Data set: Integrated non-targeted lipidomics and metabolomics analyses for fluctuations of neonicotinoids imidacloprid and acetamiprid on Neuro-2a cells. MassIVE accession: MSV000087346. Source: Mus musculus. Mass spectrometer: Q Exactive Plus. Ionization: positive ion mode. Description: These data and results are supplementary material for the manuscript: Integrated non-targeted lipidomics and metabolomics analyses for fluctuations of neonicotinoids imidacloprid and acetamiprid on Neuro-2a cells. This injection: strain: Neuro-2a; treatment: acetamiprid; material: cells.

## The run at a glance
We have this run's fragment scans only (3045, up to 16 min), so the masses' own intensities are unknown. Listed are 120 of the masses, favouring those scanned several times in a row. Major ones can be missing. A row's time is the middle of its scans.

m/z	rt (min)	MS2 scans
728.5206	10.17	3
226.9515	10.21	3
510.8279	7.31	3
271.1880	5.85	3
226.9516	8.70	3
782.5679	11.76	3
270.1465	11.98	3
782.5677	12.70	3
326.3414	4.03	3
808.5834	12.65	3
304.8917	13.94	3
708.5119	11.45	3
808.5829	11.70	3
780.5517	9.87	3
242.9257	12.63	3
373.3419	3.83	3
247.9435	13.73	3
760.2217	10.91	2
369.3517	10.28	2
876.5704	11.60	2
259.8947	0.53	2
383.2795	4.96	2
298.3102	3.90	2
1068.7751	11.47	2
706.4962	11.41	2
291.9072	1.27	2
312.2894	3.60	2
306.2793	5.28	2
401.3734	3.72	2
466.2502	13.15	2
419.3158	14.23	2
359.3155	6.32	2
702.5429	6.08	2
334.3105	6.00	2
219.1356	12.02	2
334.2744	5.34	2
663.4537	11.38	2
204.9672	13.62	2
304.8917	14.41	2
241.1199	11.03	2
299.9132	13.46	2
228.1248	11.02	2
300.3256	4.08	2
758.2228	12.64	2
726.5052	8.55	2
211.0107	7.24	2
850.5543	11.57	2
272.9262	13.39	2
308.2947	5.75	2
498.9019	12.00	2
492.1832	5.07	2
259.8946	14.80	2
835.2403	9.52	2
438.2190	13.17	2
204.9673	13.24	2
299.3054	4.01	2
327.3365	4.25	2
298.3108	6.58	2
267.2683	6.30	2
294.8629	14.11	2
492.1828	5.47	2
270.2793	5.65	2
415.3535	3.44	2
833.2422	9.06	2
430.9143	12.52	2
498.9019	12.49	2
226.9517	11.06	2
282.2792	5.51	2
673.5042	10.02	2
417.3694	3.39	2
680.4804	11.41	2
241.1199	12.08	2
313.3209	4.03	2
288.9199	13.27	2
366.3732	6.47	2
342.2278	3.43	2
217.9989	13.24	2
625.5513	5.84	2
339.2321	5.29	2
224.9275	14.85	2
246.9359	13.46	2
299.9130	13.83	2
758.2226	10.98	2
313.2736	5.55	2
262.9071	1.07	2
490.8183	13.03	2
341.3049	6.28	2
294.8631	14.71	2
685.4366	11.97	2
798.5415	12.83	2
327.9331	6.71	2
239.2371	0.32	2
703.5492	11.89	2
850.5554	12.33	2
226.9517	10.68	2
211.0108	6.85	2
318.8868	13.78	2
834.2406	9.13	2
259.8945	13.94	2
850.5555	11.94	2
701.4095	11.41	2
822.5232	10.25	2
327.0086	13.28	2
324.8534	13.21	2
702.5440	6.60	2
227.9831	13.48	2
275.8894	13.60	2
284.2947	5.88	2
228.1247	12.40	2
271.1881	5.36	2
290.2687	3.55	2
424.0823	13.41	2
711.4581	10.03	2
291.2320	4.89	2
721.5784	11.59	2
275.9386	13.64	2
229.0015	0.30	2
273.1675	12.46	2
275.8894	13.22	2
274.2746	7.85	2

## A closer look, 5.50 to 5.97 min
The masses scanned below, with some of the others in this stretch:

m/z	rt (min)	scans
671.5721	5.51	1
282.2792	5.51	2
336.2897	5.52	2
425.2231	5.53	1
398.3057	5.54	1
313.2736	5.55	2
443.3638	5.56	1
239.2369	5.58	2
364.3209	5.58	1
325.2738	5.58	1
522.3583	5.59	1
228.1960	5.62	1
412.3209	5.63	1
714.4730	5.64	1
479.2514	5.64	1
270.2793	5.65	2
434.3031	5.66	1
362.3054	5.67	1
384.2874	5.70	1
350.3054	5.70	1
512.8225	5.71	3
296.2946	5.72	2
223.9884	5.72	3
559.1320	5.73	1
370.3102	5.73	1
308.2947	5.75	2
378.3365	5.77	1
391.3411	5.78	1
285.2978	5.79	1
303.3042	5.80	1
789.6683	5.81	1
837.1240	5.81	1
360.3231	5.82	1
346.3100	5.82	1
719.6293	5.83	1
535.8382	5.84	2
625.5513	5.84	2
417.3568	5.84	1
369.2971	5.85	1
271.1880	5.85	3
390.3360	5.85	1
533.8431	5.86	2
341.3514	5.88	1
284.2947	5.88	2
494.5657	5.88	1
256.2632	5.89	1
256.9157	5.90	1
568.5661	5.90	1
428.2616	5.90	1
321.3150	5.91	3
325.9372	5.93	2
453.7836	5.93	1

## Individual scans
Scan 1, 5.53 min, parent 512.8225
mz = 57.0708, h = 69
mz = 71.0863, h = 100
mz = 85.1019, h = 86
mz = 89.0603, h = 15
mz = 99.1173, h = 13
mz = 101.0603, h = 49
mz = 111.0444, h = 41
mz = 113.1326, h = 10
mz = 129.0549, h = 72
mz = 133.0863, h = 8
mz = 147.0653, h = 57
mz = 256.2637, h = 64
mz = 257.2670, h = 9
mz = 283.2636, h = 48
By mass alone: 133.0863 C6H13O3+, 129.0549 C6H9O3+, 113.1326 C8H17+, 111.0444 C6H7O2+, 101.0603 C5H9O2+, 99.1173 C7H15+, 89.0603 C4H9O2+, 85.1019 C6H13+, 71.0863 C5H11+. Possible markers: 89.0603 (polyethylene glycol unit).

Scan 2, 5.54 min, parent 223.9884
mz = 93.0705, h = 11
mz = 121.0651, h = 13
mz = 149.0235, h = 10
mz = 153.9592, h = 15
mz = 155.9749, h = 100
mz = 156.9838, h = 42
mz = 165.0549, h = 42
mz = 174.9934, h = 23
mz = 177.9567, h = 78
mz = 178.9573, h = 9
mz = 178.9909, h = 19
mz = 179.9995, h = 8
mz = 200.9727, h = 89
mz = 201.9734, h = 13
Reads as inorganic or metal-containing ion.

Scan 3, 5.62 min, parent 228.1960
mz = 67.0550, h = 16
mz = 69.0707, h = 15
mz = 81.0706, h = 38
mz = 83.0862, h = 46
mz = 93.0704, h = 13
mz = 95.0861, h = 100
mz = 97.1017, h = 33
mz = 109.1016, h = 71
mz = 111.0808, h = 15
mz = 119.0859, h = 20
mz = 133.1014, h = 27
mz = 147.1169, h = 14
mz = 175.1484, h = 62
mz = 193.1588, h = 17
Ion formula C13H26NO2+; adduct and structure open. Likely class: Fatty Acyls.
Fragment ions:
67.0550 C5H7+
69.0707 C5H9+
81.0706 C6H9+
83.0862 C6H11+
93.0704 C7H9+
95.0861 C7H11+
97.1017 C7H13+
109.1016 C8H13+
111.0808 C7H11O+
119.0859 C9H11+
133.1014 C10H13+
147.1169 C11H15+
175.1484 C13H19+ (loss of 2 H2O + NH3)
193.1588 C13H21O+ (loss of H2O + NH3)

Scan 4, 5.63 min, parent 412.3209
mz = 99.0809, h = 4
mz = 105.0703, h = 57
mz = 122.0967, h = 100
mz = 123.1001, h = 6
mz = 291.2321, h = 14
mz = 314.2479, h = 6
Ion formula C27H42NO2+; adduct and structure open.
Fragment ions:
99.0809 C6H11O+
105.0703 C8H9+
122.0967 C8H12N+
291.2321 C19H31O2+
314.2479 C21H32NO+ (loss of C6H10O)

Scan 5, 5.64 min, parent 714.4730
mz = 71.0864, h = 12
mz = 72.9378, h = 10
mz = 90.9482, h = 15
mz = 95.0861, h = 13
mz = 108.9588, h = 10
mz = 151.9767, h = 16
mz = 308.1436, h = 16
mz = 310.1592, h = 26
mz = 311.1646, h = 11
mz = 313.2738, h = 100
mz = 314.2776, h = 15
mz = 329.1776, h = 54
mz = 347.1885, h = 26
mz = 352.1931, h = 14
By mass alone: 95.0861 C7H11+, 71.0864 C5H11+. Candidate ion formulas, none certain: C45H64NO6+, score 0.25.

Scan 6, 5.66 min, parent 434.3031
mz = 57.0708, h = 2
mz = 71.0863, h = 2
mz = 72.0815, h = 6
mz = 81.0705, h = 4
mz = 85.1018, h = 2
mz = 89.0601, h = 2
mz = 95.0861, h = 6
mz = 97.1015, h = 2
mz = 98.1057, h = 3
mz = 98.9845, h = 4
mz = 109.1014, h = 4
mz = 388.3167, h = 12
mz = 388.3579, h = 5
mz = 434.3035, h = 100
C27H41NNaO2+; most likely C27H41NO2 as [M+Na]+. No structure assigned. Another ion of the same compound would help confirm this.
Fragment ions:
57.0708 C4H9+
71.0863 C5H11+
72.0815 C4H10N+
81.0705 C6H9+
85.1018 C6H13+
95.0861 C7H11+
97.1015 C7H13+
109.1014 C8H13+
434.3035 C27H41NNaO2+ (precursor)

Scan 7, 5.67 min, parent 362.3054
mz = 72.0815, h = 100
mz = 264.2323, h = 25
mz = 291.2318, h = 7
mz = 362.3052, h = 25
Ion formula C23H40NO2+; adduct and structure open. Likely class: Pyrrolidines.
Fragment ions:
72.0815 C4H10N+
264.2323 C17H30NO+ (loss of C6H10O)
291.2318 C19H31O2+ (loss of C4H9N)
362.3052 C23H40NO2+ (precursor)

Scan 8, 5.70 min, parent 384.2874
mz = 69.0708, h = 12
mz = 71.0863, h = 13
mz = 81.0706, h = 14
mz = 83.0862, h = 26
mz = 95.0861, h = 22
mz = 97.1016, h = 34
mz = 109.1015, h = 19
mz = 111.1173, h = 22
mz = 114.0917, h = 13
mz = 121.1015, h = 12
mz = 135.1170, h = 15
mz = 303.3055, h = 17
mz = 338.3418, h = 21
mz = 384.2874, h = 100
A weak lead: FA 19:3;O amide of pyrrolidine, C23H39NO2, [M+Na]+. Another ion of the same compound would help confirm this.
Fragment ions:
69.0708 C5H9+
71.0863 C5H11+
81.0706 C6H9+
83.0862 C6H11+
95.0861 C7H11+
97.1016 C7H13+
109.1015 C8H13+
111.1173 C8H15+
114.0917 C6H12NO+
121.1015 C9H13+
135.1170 C10H15+
303.3055 C22H39+ (loss of CNNaO2)
384.2874 C23H39NNaO2+ (precursor)

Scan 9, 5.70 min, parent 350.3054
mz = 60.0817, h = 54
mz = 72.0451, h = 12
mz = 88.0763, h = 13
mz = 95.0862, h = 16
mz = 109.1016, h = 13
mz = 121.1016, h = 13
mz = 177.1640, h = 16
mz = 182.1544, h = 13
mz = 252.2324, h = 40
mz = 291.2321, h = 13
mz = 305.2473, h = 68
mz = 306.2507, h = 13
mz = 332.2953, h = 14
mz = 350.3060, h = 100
Ion formula C22H40NO2+; adduct and structure open.
Fragment ions:
60.0817 C3H10N+
72.0451 C3H6NO+
88.0763 C4H10NO+
95.0862 C7H11+
109.1016 C8H13+
121.1016 C9H13+
177.1640 C13H21+
182.1544 C11H20NO+
252.2324 C16H30NO+ (loss of C6H10O)
291.2321 C19H31O2+ (loss of C3H9N)
305.2473 C20H33O2+ (loss of C2H7N)
332.2953 C22H38NO+ (loss of H2O)
350.3060 C22H40NO2+ (precursor)

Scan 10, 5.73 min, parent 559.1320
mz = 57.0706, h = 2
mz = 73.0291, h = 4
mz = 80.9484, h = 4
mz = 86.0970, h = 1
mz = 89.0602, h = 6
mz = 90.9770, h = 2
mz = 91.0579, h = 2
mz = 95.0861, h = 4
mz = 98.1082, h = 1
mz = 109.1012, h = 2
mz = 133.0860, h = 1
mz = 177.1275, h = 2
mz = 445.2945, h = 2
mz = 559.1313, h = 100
By mass alone: 109.1012 C8H13+, 95.0861 C7H11+, 89.0602 C4H9O2+, 86.0970 C5H12N+, 73.0291 C3H5O2+, 57.0706 C4H9+. Possible markers: 89.0602 (polyethylene glycol unit), 86.0970 (leucine or isoleucine immonium).

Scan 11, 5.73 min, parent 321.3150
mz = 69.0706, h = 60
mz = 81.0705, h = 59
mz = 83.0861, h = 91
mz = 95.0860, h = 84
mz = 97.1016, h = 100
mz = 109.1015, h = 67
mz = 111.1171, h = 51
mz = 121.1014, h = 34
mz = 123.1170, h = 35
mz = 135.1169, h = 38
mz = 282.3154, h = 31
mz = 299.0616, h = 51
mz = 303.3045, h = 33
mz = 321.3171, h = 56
Ion formula C22H41O+; adduct and structure open. Another ion of the same compound would help confirm this.
Fragment ions:
69.0706 C5H9+
81.0705 C6H9+
83.0861 C6H11+
95.0860 C7H11+
97.1016 C7H13+
109.1015 C8H13+
111.1171 C8H15+
121.1014 C9H13+
123.1170 C9H15+
135.1169 C10H15+
303.3045 C22H39+ (loss of H2O)
321.3171 C22H41O+ (precursor)

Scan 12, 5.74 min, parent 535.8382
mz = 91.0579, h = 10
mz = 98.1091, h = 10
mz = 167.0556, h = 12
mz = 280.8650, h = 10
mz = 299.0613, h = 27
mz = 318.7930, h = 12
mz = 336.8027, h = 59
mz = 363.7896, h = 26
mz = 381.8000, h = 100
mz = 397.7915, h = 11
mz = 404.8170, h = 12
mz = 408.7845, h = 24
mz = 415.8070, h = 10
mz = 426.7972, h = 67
Reads as inorganic or metal-containing ion.

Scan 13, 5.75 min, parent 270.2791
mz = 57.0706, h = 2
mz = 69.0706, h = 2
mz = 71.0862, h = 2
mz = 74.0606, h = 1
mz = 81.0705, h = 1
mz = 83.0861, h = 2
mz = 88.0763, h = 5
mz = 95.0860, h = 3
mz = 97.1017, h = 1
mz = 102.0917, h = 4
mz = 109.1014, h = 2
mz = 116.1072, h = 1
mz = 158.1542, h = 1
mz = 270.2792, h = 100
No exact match. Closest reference: Palmitamide, CCCCCCCCCCCCCCCC(N)=O ([M+H]+ 256.2635), shifted by +14.0157 (+CH2). So [M+H]+ of C17H35NO. Suggests one more CH2 (methylated form or homolog). Treat the relationship as a lead only.
Fragment ions:
57.0706 C4H9+
69.0706 C5H9+
71.0862 C5H11+
74.0606 C3H8NO+
81.0705 C6H9+
83.0861 C6H11+
88.0763 C4H10NO+
95.0860 C7H11+
97.1017 C7H13+
102.0917 C5H12NO+
109.1014 C8H13+
116.1072 C6H14NO+
158.1542 C9H20NO+
270.2792 C17H36NO+ (precursor)

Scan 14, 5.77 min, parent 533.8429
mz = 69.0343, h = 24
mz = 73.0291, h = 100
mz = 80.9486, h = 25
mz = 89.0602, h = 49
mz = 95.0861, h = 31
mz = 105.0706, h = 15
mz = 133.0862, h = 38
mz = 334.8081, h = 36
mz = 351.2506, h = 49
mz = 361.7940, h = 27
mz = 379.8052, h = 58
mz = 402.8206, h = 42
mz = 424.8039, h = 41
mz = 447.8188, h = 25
Reads as inorganic or metal-containing ion.

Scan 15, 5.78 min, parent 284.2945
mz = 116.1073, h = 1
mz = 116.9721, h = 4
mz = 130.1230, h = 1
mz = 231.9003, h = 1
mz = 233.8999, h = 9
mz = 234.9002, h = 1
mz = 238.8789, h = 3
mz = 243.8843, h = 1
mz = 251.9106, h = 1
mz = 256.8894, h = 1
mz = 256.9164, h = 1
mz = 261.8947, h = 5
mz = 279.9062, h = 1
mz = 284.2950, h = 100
Ion formula C18H38NO+; adduct and structure open. May be an in-source fragment.

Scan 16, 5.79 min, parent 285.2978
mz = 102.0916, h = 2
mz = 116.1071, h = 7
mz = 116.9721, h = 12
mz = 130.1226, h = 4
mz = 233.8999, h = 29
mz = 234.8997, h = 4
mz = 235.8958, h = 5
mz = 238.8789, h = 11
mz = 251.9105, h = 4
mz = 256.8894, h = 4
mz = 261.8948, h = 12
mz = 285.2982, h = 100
Unassigned.

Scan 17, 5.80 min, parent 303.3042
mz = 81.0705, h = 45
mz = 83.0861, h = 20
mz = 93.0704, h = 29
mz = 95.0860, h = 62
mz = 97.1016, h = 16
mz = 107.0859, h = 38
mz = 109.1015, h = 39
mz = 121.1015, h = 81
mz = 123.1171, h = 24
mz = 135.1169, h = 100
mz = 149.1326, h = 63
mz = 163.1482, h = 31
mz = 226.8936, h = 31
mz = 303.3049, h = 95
Ion formula C22H39+; adduct and structure open.
Fragment ions:
81.0705 C6H9+
83.0861 C6H11+
93.0704 C7H9+
95.0860 C7H11+
97.1016 C7H13+
107.0859 C8H11+
109.1015 C8H13+
121.1015 C9H13+
123.1171 C9H15+
135.1169 C10H15+
149.1326 C11H17+
163.1482 C12H19+
303.3049 C22H39+ (precursor)
Chance of each structure for C22H40O [M+H-H2O]+:
2-ethyl-3-[(2Z,5Z)-octadeca-2,5-dienyl]oxirane, CCCCCCCCCCCCC=CCC=CCC1OC1CC (0.05)
CCC=CCC=CCC=CC(O)CCCCCCCCCCC (in silico) (0.03)
2-dodecyl-3-[(2Z,5Z)-octa-2,5-dienyl]oxirane, CCC=CCC=CCC1OC1CCCCCCCCCCCC (0.03)
none of these (0.89)

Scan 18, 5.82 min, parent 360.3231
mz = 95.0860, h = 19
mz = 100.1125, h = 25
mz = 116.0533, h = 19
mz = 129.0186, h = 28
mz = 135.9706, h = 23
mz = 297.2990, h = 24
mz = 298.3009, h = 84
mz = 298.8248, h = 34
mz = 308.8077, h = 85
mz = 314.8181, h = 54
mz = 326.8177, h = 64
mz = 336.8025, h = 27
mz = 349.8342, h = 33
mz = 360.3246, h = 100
Ion formula C22H43NNaO+; adduct and structure open. Another ion of the same compound would help confirm this. Some main peaks are unassigned, so the spectrum may be mixed.

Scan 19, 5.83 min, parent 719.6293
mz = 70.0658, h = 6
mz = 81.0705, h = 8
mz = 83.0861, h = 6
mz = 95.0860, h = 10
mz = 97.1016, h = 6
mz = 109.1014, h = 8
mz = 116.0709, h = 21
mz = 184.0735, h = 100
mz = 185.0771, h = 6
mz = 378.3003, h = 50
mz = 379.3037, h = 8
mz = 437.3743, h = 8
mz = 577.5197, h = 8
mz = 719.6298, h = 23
By mass alone: 116.0709 C5H10NO2+, 109.1014 C8H13+, 97.1016 C7H13+, 95.0860 C7H11+, 83.0861 C6H11+, 81.0705 C6H9+, 70.0658 C4H8N+.

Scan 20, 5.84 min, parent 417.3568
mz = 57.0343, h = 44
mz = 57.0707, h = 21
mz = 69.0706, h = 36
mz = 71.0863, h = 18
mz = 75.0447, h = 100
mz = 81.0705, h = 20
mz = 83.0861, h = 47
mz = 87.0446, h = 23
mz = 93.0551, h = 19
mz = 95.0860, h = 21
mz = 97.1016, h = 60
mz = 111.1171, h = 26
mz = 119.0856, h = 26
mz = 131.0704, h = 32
C24H49O5+; most likely C24H48O5 as [M+H]+. No structure assigned. Likely class: Glycerolipids.
Fragment ions:
57.0343 C3H5O+
57.0707 C4H9+
69.0706 C5H9+
71.0863 C5H11+
75.0447 C3H7O2+
81.0705 C6H9+
83.0861 C6H11+
87.0446 C4H7O2+
93.0551 C3H9O3+
95.0860 C7H11+
97.1016 C7H13+
111.1171 C8H15+
119.0856 C9H11+
131.0704 C6H11O3+
Chance of each structure for C24H48O5 [M+H]+:
CCCCCCCCC=CCCCCCCCCOCC(O)COCC(O)CO (0.44)
CCCCCCCCC=CCCCCCCCCOC(CO)COCC(O)CO (0.12)
none of these (0.44)

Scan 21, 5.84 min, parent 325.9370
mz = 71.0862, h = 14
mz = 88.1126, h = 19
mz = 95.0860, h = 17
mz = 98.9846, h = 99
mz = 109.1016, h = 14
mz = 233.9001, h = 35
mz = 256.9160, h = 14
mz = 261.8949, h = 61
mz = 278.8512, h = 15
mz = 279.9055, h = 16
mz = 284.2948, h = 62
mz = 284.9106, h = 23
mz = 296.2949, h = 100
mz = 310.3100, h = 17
Reads as inorganic or metal-containing ion.

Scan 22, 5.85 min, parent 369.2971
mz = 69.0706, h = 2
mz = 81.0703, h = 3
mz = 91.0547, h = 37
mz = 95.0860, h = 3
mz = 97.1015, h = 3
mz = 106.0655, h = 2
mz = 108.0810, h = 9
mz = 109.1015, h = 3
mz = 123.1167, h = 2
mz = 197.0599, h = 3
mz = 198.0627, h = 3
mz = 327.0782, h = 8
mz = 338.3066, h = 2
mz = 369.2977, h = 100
By mass alone: 123.1167 C9H15+, 109.1015 C8H13+, 108.0810 C7H10N+, 106.0655 C7H8N+, 97.1015 C7H13+, 95.0860 C7H11+, 91.0547 C7H7+, 81.0703 C6H9+. Possible markers: 91.0547 (benzyl or tropylium).

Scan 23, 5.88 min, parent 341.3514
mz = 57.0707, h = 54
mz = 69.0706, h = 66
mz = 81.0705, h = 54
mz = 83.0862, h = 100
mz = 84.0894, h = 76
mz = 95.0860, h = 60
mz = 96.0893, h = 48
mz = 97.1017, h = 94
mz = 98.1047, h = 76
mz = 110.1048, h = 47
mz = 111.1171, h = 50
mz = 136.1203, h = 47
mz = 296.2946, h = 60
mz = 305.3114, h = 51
Mass differences fit C2H7N to 296.2946. By mass alone: 111.1171 C8H15+, 97.1017 C7H13+, 95.0860 C7H11+, 83.0862 C6H11+, 81.0705 C6H9+, 69.0706 C5H9+, 57.0707 C4H9+.

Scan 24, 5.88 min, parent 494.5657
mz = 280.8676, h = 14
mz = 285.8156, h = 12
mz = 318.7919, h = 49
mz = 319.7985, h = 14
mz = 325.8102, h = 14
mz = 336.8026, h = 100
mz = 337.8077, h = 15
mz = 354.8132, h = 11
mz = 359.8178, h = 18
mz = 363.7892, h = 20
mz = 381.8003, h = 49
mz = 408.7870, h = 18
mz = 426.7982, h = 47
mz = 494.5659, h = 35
Reads as inorganic or metal-containing ion.

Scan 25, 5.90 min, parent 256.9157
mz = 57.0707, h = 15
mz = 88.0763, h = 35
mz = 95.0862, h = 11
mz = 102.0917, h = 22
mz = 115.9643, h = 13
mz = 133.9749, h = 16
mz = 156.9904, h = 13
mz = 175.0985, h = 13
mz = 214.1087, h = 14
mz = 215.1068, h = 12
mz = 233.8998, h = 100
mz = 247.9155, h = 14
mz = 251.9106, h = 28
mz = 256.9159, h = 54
Not annotated.

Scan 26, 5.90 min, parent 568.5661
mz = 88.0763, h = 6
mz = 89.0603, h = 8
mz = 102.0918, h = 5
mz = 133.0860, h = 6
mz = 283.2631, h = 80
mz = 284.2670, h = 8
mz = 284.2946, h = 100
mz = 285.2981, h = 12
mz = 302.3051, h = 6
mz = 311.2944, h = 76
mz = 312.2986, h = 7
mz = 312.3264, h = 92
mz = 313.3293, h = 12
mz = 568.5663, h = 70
Ion formula C36H74NO3+; adduct and structure open. Likely class: Fatty Acyls.
Fragment ions:
283.2631 C18H35O2+
284.2946 C18H38NO+
302.3051 C18H40NO2+
311.2944 C20H39O2+
312.3264 C20H42NO+
568.5663 C36H74NO3+ (precursor)

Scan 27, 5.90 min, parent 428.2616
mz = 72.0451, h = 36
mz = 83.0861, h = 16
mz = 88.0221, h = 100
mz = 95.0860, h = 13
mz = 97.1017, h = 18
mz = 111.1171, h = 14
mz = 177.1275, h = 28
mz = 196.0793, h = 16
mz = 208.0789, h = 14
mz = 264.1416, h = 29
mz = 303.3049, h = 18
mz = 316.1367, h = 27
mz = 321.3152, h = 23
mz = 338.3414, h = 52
C26H38NO2S+; most likely C26H37NO2S as [M+H]+. No structure assigned. Likely class: Benzene and substituted derivatives.
Fragment ions:
72.0451 C3H6NO+
83.0861 C6H11+
88.0221 C3H6NS+
95.0860 C7H11+
97.1017 C7H13+
111.1171 C8H15+
177.1275 C12H17O+
196.0793 C10H14NOS+
208.0789 C11H14NOS+
264.1416 C15H22NOS+
316.1367 C18H22NO2S+
Chance of each structure for C26H37NO2S [M+H]+:
Cc1cc(Cc2cc(C)cc(C(C)(C)C)c2OC(=S)N(C)C)c(O)c(C(C)(C)C)c1 (in silico) (0.19)
none of these (0.81)

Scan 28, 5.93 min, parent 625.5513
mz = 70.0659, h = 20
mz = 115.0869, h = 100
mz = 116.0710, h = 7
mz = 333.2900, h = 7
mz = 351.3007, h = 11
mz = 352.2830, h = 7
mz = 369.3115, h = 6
Tentatively CCCCCCCCCCCCCCCC(=O)OC(CCCCCCCCCCCCC)CC(=O)NC(CCCN)C(=O)O or a related isomer (C37H72N2O5, [M+H]+). Likely class: Carboxylic acids and derivatives.
Fragment ions:
70.0659 C4H8N+
115.0869 C5H11N2O+
116.0710 C5H10NO2+
333.2900 C21H37N2O+
351.3007 C21H39N2O2+
369.3115 C21H41N2O3+
Chance of each structure for C37H72N2O5 [M+H]+:
CCCCCCCCCCCCCCCC(=O)OC(CCCCCCCCCCCCC)CC(=O)NC(CCCN)C(=O)O (0.42)
CCCCCCCCCCCCCCCC(=O)OC(CCCCCCCC)CCCCCCC(=O)NC(CCCN)C(=O)O (0.04)
none of these (0.54)

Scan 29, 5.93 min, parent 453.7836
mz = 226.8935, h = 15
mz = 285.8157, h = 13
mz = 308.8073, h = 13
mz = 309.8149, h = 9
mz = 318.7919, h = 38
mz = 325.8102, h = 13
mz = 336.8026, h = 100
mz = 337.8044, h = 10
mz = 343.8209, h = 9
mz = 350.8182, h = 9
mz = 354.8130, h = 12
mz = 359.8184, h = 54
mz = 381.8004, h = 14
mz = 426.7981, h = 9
Reads as inorganic or metal-containing ion.

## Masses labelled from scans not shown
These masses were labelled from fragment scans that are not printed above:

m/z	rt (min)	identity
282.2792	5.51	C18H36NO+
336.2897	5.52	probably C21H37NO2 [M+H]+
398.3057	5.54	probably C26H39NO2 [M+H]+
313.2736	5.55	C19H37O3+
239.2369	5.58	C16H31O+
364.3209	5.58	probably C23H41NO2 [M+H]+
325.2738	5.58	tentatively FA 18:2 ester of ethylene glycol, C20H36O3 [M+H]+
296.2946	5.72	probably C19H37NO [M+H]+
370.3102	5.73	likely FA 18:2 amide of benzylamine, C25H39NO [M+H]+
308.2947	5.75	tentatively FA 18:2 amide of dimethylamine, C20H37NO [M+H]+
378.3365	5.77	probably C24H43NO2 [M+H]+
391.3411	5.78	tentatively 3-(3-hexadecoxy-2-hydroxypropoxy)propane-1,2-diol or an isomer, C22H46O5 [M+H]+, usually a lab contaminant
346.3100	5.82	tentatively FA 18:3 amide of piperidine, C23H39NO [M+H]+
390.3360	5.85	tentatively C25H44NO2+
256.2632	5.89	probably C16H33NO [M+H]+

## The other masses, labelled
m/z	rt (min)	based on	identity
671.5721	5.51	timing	probably [2M+H]+ of the molecule that gives 336.2897 (C21H37NO2)
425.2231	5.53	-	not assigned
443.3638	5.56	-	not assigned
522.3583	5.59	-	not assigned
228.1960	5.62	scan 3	C13H26NO2+
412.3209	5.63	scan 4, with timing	probably [M+H]+ of the molecule that gives 434.3031 (C27H41NO2)
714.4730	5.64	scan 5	not assigned
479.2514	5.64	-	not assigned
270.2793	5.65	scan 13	probably C17H35NO [M+H]+
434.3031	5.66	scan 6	probably C27H41NO2 [M+Na]+
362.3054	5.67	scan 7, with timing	probably [M+H]+ of the molecule that gives 384.2874 (tentatively FA 19:3;O amide of pyrrolidine)
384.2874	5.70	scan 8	tentatively FA 19:3;O amide of pyrrolidine, C23H39NO2 [M+Na]+
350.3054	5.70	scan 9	C22H40NO2+
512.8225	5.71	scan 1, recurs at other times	not assigned (perhaps background, or a peak's tail)
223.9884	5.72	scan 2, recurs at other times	probably an inorganic or metal-containing ion (perhaps background, or a peak's tail)
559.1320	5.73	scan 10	not assigned
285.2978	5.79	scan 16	not assigned
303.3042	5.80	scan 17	C22H39+
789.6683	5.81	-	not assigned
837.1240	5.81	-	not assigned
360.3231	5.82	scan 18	probably C22H43NNaO+ (the spectrum may be mixed)
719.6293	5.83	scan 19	not assigned
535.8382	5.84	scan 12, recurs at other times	probably an inorganic or metal-containing ion (perhaps background, or a peak's tail)
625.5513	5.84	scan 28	tentatively CCCCCCCCCCCCCCCC(=O)OC(CCCCCCCCCCCCC)CC(=O)NC(CCCN)C(=O)O or an isomer, C37H72N2O5 [M+H]+
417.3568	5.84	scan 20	probably C24H48O5 [M+H]+
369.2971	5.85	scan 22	not assigned
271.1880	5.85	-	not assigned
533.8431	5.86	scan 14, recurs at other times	probably an inorganic or metal-containing ion (perhaps background, or a peak's tail)
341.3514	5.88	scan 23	not assigned
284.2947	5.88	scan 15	probably C18H38NO+
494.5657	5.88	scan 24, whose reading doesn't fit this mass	not assigned
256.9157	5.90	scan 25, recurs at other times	not assigned (perhaps background, or a peak's tail)
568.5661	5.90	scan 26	C36H74NO3+
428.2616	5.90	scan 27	probably C26H37NO2S [M+H]+
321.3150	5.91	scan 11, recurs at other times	probably C22H41O+ (perhaps background, or a peak's tail)
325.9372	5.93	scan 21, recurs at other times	probably an inorganic or metal-containing ion (perhaps background, or a peak's tail)
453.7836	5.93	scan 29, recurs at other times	probably an inorganic or metal-containing ion (perhaps background, or a peak's tail)

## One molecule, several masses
- At 5.52 min, 2 masses probably come from one molecule, C21H37NO2: 336.2897 [M+H]+ and 671.5721 [2M+H]+.
- At 5.66 min, 2 masses probably come from one molecule, C27H41NO2: 434.3031 [M+Na]+ and 412.3209 [M+H]+.
- At 5.70 min, 2 masses probably come from one molecule, tentatively FA 19:3;O amide of pyrrolidine (C23H39NO2): 384.2874 [M+Na]+ and 362.3054 [M+H]+.